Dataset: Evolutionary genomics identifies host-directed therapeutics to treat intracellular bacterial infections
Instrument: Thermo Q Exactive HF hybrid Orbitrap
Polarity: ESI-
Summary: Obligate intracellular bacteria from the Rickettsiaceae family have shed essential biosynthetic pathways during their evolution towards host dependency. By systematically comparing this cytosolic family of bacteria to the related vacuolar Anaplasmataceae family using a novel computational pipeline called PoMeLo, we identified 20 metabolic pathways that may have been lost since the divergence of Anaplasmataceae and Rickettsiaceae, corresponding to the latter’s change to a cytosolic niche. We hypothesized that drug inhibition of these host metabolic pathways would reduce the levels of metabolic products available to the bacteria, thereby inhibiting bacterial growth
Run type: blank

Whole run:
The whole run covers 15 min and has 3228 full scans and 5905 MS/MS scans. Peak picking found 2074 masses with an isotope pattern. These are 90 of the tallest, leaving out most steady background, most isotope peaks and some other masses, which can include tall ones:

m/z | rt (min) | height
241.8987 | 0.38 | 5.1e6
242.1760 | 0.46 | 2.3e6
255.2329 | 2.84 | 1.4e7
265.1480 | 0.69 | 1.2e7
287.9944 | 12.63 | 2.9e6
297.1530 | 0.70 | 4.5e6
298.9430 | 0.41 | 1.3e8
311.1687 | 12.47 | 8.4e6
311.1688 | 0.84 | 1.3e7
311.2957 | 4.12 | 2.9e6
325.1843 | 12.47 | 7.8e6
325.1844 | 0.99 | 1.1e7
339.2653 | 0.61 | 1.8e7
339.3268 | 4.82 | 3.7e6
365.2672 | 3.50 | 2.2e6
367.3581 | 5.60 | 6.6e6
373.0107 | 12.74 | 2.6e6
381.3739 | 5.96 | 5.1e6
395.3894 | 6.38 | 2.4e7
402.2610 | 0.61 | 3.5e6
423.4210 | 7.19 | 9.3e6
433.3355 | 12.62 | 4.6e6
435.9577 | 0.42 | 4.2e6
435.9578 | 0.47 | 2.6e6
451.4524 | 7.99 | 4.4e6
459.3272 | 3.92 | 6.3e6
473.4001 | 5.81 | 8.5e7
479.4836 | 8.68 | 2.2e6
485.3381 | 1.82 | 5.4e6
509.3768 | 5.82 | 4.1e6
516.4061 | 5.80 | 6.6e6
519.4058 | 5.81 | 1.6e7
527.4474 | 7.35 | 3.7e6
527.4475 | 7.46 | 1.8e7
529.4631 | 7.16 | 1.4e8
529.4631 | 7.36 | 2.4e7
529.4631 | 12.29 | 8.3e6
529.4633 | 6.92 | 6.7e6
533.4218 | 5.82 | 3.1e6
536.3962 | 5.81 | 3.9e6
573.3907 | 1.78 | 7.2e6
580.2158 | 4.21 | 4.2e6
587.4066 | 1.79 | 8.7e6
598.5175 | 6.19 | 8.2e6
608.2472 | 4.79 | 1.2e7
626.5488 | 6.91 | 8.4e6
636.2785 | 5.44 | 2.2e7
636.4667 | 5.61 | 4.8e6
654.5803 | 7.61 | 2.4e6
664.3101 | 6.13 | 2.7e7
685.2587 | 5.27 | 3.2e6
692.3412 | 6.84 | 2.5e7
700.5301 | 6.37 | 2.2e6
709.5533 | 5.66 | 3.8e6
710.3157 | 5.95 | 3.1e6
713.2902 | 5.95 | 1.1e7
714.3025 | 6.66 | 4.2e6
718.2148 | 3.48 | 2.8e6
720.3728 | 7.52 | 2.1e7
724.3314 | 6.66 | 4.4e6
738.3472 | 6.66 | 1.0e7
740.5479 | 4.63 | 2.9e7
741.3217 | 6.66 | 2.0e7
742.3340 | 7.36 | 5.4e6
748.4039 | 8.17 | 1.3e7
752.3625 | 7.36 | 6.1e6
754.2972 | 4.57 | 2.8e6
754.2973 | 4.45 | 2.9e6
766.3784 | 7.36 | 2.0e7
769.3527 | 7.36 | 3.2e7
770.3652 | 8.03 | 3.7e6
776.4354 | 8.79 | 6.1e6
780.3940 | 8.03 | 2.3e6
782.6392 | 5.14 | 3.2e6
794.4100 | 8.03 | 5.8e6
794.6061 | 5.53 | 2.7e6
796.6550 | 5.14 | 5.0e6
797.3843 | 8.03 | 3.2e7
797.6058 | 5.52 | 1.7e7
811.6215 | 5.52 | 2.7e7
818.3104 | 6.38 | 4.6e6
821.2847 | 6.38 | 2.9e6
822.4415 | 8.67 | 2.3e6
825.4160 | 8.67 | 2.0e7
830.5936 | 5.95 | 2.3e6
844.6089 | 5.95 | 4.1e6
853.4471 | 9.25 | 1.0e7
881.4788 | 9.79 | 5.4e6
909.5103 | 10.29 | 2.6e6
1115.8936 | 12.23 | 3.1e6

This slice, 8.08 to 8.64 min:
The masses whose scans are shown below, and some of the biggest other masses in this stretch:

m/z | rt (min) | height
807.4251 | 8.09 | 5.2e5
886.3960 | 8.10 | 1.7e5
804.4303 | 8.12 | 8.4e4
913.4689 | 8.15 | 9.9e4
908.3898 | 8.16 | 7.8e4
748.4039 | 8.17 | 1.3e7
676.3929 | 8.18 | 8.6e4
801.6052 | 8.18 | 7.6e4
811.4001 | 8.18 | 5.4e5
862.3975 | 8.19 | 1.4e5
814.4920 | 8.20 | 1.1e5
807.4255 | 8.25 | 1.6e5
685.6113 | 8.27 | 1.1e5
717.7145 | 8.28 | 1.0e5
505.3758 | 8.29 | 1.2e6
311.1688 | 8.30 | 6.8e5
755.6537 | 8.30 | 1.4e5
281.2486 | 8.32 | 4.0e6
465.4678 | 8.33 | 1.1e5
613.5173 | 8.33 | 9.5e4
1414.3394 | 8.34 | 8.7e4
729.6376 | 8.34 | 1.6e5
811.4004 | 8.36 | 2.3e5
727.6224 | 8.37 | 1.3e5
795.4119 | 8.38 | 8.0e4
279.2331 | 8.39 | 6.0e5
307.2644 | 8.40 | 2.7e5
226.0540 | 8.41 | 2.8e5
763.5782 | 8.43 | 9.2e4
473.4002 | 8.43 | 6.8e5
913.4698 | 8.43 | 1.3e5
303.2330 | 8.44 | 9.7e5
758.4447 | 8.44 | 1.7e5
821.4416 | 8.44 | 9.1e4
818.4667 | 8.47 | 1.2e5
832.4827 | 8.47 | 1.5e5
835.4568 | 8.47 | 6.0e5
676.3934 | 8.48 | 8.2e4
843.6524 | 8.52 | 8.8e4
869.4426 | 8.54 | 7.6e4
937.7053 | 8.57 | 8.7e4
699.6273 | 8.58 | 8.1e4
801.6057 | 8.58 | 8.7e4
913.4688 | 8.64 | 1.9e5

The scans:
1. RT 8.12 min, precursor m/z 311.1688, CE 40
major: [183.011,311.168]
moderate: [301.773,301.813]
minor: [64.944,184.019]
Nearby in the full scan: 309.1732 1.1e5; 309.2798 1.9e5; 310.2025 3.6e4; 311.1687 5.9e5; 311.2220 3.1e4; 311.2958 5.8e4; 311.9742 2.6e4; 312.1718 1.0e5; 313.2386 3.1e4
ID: Composition C17H27O3S-; not identified further. A better scan would help confirm this.

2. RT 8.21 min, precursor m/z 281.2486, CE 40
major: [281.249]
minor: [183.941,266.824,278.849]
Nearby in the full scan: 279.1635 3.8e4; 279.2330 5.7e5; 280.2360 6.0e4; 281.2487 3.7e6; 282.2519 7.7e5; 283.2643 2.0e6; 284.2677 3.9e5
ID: Tentative composition C18H33O2-.

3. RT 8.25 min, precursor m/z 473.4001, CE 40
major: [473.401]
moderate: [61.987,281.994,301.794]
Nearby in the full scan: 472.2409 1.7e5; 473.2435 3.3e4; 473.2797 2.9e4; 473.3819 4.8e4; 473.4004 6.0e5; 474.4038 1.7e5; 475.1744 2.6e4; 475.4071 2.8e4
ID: Tentative composition C31H53O3-.

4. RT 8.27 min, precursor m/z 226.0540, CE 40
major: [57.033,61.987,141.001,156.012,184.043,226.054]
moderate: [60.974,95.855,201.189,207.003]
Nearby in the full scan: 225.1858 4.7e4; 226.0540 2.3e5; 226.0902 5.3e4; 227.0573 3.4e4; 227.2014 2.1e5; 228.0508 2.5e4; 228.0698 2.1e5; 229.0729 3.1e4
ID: Tentative composition C10H12NO3S-. The call may need more than this one scan. (p = 0.71).
Fragment ions:
  m/z 226.054 C10H12NO3S- precursor
  m/z 184.043 C8H10NO2S- (loss of C2H2O)
  m/z 156.012 C6H6NO2S- (loss of C4H6O)
  m/z 141.001 C6H5O2S- (loss of C4H7NO)

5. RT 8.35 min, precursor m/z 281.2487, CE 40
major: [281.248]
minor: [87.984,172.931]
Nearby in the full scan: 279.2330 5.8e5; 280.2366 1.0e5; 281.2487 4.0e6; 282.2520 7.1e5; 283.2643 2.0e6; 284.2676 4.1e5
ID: Tentative composition C18H33O2-. A better scan would help confirm this.

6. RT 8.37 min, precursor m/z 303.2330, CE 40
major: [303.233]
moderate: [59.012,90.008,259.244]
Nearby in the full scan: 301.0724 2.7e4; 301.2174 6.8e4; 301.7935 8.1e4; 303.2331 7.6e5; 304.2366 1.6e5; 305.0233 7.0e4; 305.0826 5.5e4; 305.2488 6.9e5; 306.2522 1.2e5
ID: Composition C20H31O2-; not identified further. A better scan would help confirm this.

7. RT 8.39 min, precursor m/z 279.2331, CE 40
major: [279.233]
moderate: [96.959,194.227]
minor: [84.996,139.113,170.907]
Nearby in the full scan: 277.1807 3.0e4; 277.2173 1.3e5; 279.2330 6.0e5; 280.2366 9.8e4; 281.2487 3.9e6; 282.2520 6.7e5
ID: Tentative composition C18H31O2-.

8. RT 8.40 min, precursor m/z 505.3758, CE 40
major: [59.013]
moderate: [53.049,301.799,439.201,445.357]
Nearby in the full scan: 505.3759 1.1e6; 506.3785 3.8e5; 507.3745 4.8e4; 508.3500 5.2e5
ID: Tentative formulas, best first: C28H49N4O4- 0.30. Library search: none.

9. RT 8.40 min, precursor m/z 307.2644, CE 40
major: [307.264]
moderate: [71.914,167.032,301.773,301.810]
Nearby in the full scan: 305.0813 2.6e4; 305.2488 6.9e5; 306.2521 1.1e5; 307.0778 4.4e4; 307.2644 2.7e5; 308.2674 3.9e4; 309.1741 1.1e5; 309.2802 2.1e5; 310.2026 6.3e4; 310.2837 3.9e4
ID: Tentative composition C20H35O2-. Possibly formed in the source.

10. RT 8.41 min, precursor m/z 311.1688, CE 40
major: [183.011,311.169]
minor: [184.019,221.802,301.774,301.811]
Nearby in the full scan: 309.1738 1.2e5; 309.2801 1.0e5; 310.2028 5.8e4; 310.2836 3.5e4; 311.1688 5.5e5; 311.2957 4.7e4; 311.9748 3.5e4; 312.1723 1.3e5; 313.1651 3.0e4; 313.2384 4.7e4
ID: Likely formula C17H28O3S ([M-H]-, ion C17H27O3S-). (p = 0.72).
Chance of each structure for C17H28O3S [M-H]-:
  4-undecan-3-ylbenzenesulfonic acid, CCCCCCCCC(CC)c1ccc(S(=O)(=O)O)cc1 (0.26)
  4-undecylbenzenesulfonic acid, CCCCCCCCCCCc1ccc(S(=O)(=O)O)cc1 (0.13)
  C11-LAS, CCCCCCC(CCCC)c1ccc(S(=O)(=O)O)cc1 (0.06)
  4-undecan-2-ylbenzenesulfonic acid, CCCCCCCCCC(C)c1ccc(S(=O)(=O)O)cc1 (0.03)
  none of these (0.52)
Fragment ions:
  m/z 311.169 C17H27O3S- precursor
  m/z 183.011 C8H7O3S-

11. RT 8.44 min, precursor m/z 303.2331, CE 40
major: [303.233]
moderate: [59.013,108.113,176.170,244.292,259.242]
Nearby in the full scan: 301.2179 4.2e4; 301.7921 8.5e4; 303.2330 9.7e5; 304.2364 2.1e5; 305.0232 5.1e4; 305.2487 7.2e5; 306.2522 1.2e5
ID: Likely formula C20H32O2 ([M-H]-, ion C20H31O2-).

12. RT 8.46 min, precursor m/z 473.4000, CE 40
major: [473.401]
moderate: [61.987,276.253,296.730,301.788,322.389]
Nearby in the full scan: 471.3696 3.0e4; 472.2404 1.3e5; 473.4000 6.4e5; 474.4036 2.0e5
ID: Tentative composition C31H53O3-.

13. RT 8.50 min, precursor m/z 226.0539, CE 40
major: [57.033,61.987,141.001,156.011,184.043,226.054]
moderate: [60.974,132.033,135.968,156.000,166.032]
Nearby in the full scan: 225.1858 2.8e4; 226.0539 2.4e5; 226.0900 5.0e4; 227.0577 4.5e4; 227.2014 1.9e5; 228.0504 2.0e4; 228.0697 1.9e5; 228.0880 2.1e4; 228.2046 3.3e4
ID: Tentative composition C10H12NO3S-. The call may need more than this one scan.

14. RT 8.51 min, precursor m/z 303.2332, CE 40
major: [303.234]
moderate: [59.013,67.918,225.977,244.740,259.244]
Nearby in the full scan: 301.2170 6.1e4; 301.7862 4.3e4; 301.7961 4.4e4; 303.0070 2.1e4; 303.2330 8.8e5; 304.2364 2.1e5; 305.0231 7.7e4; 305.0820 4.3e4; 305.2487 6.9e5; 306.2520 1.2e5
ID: Likely formula C20H32O2 ([M-H]-, ion C20H31O2-).

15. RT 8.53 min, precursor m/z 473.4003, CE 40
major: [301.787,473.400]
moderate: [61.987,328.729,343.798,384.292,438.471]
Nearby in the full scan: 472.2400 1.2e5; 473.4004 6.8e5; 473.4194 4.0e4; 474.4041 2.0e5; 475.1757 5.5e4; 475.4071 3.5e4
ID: Tentative composition C31H53O3-. A better scan would help confirm this.

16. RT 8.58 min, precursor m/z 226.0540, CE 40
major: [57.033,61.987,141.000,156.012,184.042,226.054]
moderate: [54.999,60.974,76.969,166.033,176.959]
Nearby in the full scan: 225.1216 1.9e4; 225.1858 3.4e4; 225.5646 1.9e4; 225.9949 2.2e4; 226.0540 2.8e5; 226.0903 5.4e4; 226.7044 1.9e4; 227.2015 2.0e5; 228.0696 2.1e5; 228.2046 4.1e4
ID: Tentative composition C10H12NO3S-. The call may need more than this one scan.

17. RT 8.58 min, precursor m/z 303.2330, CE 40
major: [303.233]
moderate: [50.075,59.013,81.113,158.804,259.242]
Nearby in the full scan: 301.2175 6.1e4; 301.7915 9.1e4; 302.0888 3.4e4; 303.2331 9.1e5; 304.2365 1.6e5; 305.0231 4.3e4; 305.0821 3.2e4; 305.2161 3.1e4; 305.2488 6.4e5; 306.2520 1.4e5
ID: Likely formula C20H32O2 ([M-H]-, ion C20H31O2-).

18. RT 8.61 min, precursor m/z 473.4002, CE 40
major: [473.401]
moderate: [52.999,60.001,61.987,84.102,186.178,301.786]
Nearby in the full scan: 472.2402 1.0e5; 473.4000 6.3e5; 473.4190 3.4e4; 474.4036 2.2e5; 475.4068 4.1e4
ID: Tentative composition C31H53O3-. A better scan would help confirm this.

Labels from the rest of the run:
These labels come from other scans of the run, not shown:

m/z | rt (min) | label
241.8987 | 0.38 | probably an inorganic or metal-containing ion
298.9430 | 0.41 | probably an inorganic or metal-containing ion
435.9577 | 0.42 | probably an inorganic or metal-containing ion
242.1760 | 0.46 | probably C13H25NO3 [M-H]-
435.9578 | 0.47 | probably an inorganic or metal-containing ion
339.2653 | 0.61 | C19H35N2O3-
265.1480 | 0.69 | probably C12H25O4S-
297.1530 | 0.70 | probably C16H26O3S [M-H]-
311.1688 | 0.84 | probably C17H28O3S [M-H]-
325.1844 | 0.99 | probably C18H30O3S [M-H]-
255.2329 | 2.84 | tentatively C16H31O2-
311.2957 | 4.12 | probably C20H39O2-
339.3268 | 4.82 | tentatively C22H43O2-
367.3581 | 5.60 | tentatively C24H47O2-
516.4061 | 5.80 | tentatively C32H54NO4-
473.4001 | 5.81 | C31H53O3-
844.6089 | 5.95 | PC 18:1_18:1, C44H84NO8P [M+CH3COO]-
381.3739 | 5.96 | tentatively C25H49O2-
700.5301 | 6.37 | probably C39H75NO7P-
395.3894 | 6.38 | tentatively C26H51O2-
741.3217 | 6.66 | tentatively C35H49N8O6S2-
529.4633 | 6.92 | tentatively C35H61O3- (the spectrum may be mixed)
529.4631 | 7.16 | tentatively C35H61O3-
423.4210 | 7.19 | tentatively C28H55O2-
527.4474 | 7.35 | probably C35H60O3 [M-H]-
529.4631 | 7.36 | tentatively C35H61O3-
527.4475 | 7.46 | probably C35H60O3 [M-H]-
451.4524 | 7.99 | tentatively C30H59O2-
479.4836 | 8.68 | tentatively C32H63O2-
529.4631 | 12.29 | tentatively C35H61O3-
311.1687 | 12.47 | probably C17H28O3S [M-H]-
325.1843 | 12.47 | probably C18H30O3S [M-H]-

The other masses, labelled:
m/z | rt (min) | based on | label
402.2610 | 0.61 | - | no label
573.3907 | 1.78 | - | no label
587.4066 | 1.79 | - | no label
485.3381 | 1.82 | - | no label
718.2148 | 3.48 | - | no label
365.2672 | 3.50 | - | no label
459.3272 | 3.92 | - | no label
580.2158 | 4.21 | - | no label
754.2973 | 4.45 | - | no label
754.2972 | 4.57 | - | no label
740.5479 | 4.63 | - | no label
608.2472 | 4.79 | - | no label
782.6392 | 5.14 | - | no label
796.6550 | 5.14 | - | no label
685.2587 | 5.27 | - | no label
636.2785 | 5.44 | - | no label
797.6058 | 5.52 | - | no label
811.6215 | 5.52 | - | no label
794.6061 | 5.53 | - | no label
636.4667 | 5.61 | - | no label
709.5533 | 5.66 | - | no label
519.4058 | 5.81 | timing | probably [M+HCOO]- of the molecule that gives 473.4001 (C31H54O3)
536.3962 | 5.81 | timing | probably [M+NO3]- of the molecule that gives 473.4001 (C31H54O3)
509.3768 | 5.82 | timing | probably [M+Cl]- of the molecule that gives 473.4001 (C31H54O3)
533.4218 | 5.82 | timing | probably [M+CH3COO]- of the molecule that gives 473.4001 (C31H54O3)
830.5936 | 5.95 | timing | probably [M+HCOO]- of the molecule that gives 844.6089 (PC 18:1_18:1)
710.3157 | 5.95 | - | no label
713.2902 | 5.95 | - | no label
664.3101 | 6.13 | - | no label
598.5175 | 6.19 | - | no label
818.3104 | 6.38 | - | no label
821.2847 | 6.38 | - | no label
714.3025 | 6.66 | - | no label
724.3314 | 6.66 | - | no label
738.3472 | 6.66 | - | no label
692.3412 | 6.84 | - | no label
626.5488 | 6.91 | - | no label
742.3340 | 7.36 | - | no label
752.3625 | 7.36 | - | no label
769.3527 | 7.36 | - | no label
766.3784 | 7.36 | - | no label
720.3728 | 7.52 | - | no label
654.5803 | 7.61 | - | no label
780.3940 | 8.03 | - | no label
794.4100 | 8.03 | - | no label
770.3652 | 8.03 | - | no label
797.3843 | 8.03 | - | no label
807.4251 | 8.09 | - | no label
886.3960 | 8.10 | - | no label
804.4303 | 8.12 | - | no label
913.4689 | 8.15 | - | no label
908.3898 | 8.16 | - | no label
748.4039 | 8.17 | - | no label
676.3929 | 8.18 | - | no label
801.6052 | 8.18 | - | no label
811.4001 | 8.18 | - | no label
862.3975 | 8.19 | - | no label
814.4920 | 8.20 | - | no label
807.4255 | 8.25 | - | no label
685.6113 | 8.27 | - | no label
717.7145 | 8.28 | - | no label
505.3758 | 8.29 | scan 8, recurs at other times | no label (perhaps background, or a peak's tail)
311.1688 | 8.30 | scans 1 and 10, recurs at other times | probably C17H28O3S [M-H]- (perhaps background, or a peak's tail)
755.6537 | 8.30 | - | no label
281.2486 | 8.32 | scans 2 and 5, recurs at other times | tentatively C18H33O2- (perhaps background, or a peak's tail)
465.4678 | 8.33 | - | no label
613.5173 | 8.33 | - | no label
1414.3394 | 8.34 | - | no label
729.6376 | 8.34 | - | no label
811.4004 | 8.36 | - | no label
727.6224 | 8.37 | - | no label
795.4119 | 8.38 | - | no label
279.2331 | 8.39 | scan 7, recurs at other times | tentatively C18H31O2- (perhaps background, or a peak's tail)
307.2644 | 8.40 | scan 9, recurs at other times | tentatively C20H35O2- (perhaps background, or a peak's tail)
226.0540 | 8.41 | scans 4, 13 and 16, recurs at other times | tentatively C10H12NO3S- (perhaps background, or a peak's tail)
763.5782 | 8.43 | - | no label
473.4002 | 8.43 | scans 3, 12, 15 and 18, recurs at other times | tentatively C31H53O3- (perhaps background, or a peak's tail)
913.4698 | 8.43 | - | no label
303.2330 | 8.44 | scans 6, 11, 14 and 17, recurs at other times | probably C20H32O2 [M-H]- (perhaps background, or a peak's tail)
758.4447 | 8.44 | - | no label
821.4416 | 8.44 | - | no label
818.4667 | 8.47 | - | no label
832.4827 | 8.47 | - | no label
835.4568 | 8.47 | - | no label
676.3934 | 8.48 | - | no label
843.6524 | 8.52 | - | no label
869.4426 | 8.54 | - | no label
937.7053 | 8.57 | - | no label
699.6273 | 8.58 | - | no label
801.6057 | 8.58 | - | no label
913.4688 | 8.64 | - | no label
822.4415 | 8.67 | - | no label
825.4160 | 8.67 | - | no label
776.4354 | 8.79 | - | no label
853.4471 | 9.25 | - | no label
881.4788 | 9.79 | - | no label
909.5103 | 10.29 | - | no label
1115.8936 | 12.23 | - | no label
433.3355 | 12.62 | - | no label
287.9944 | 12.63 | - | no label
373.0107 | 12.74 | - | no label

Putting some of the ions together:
- At 5.81 min, 5 masses probably come from one molecule, C31H54O3: 473.4001 [M-H]-, 519.4058 [M+HCOO]-, 533.4218 [M+CH3COO]-, 509.3768 [M+Cl]- and 536.3962 [M+NO3]-.
- At 5.95 min, 2 masses probably come from one molecule, PC 18:1_18:1 (C44H84NO8P): 844.6089 [M+CH3COO]- and 830.5936 [M+HCOO]-.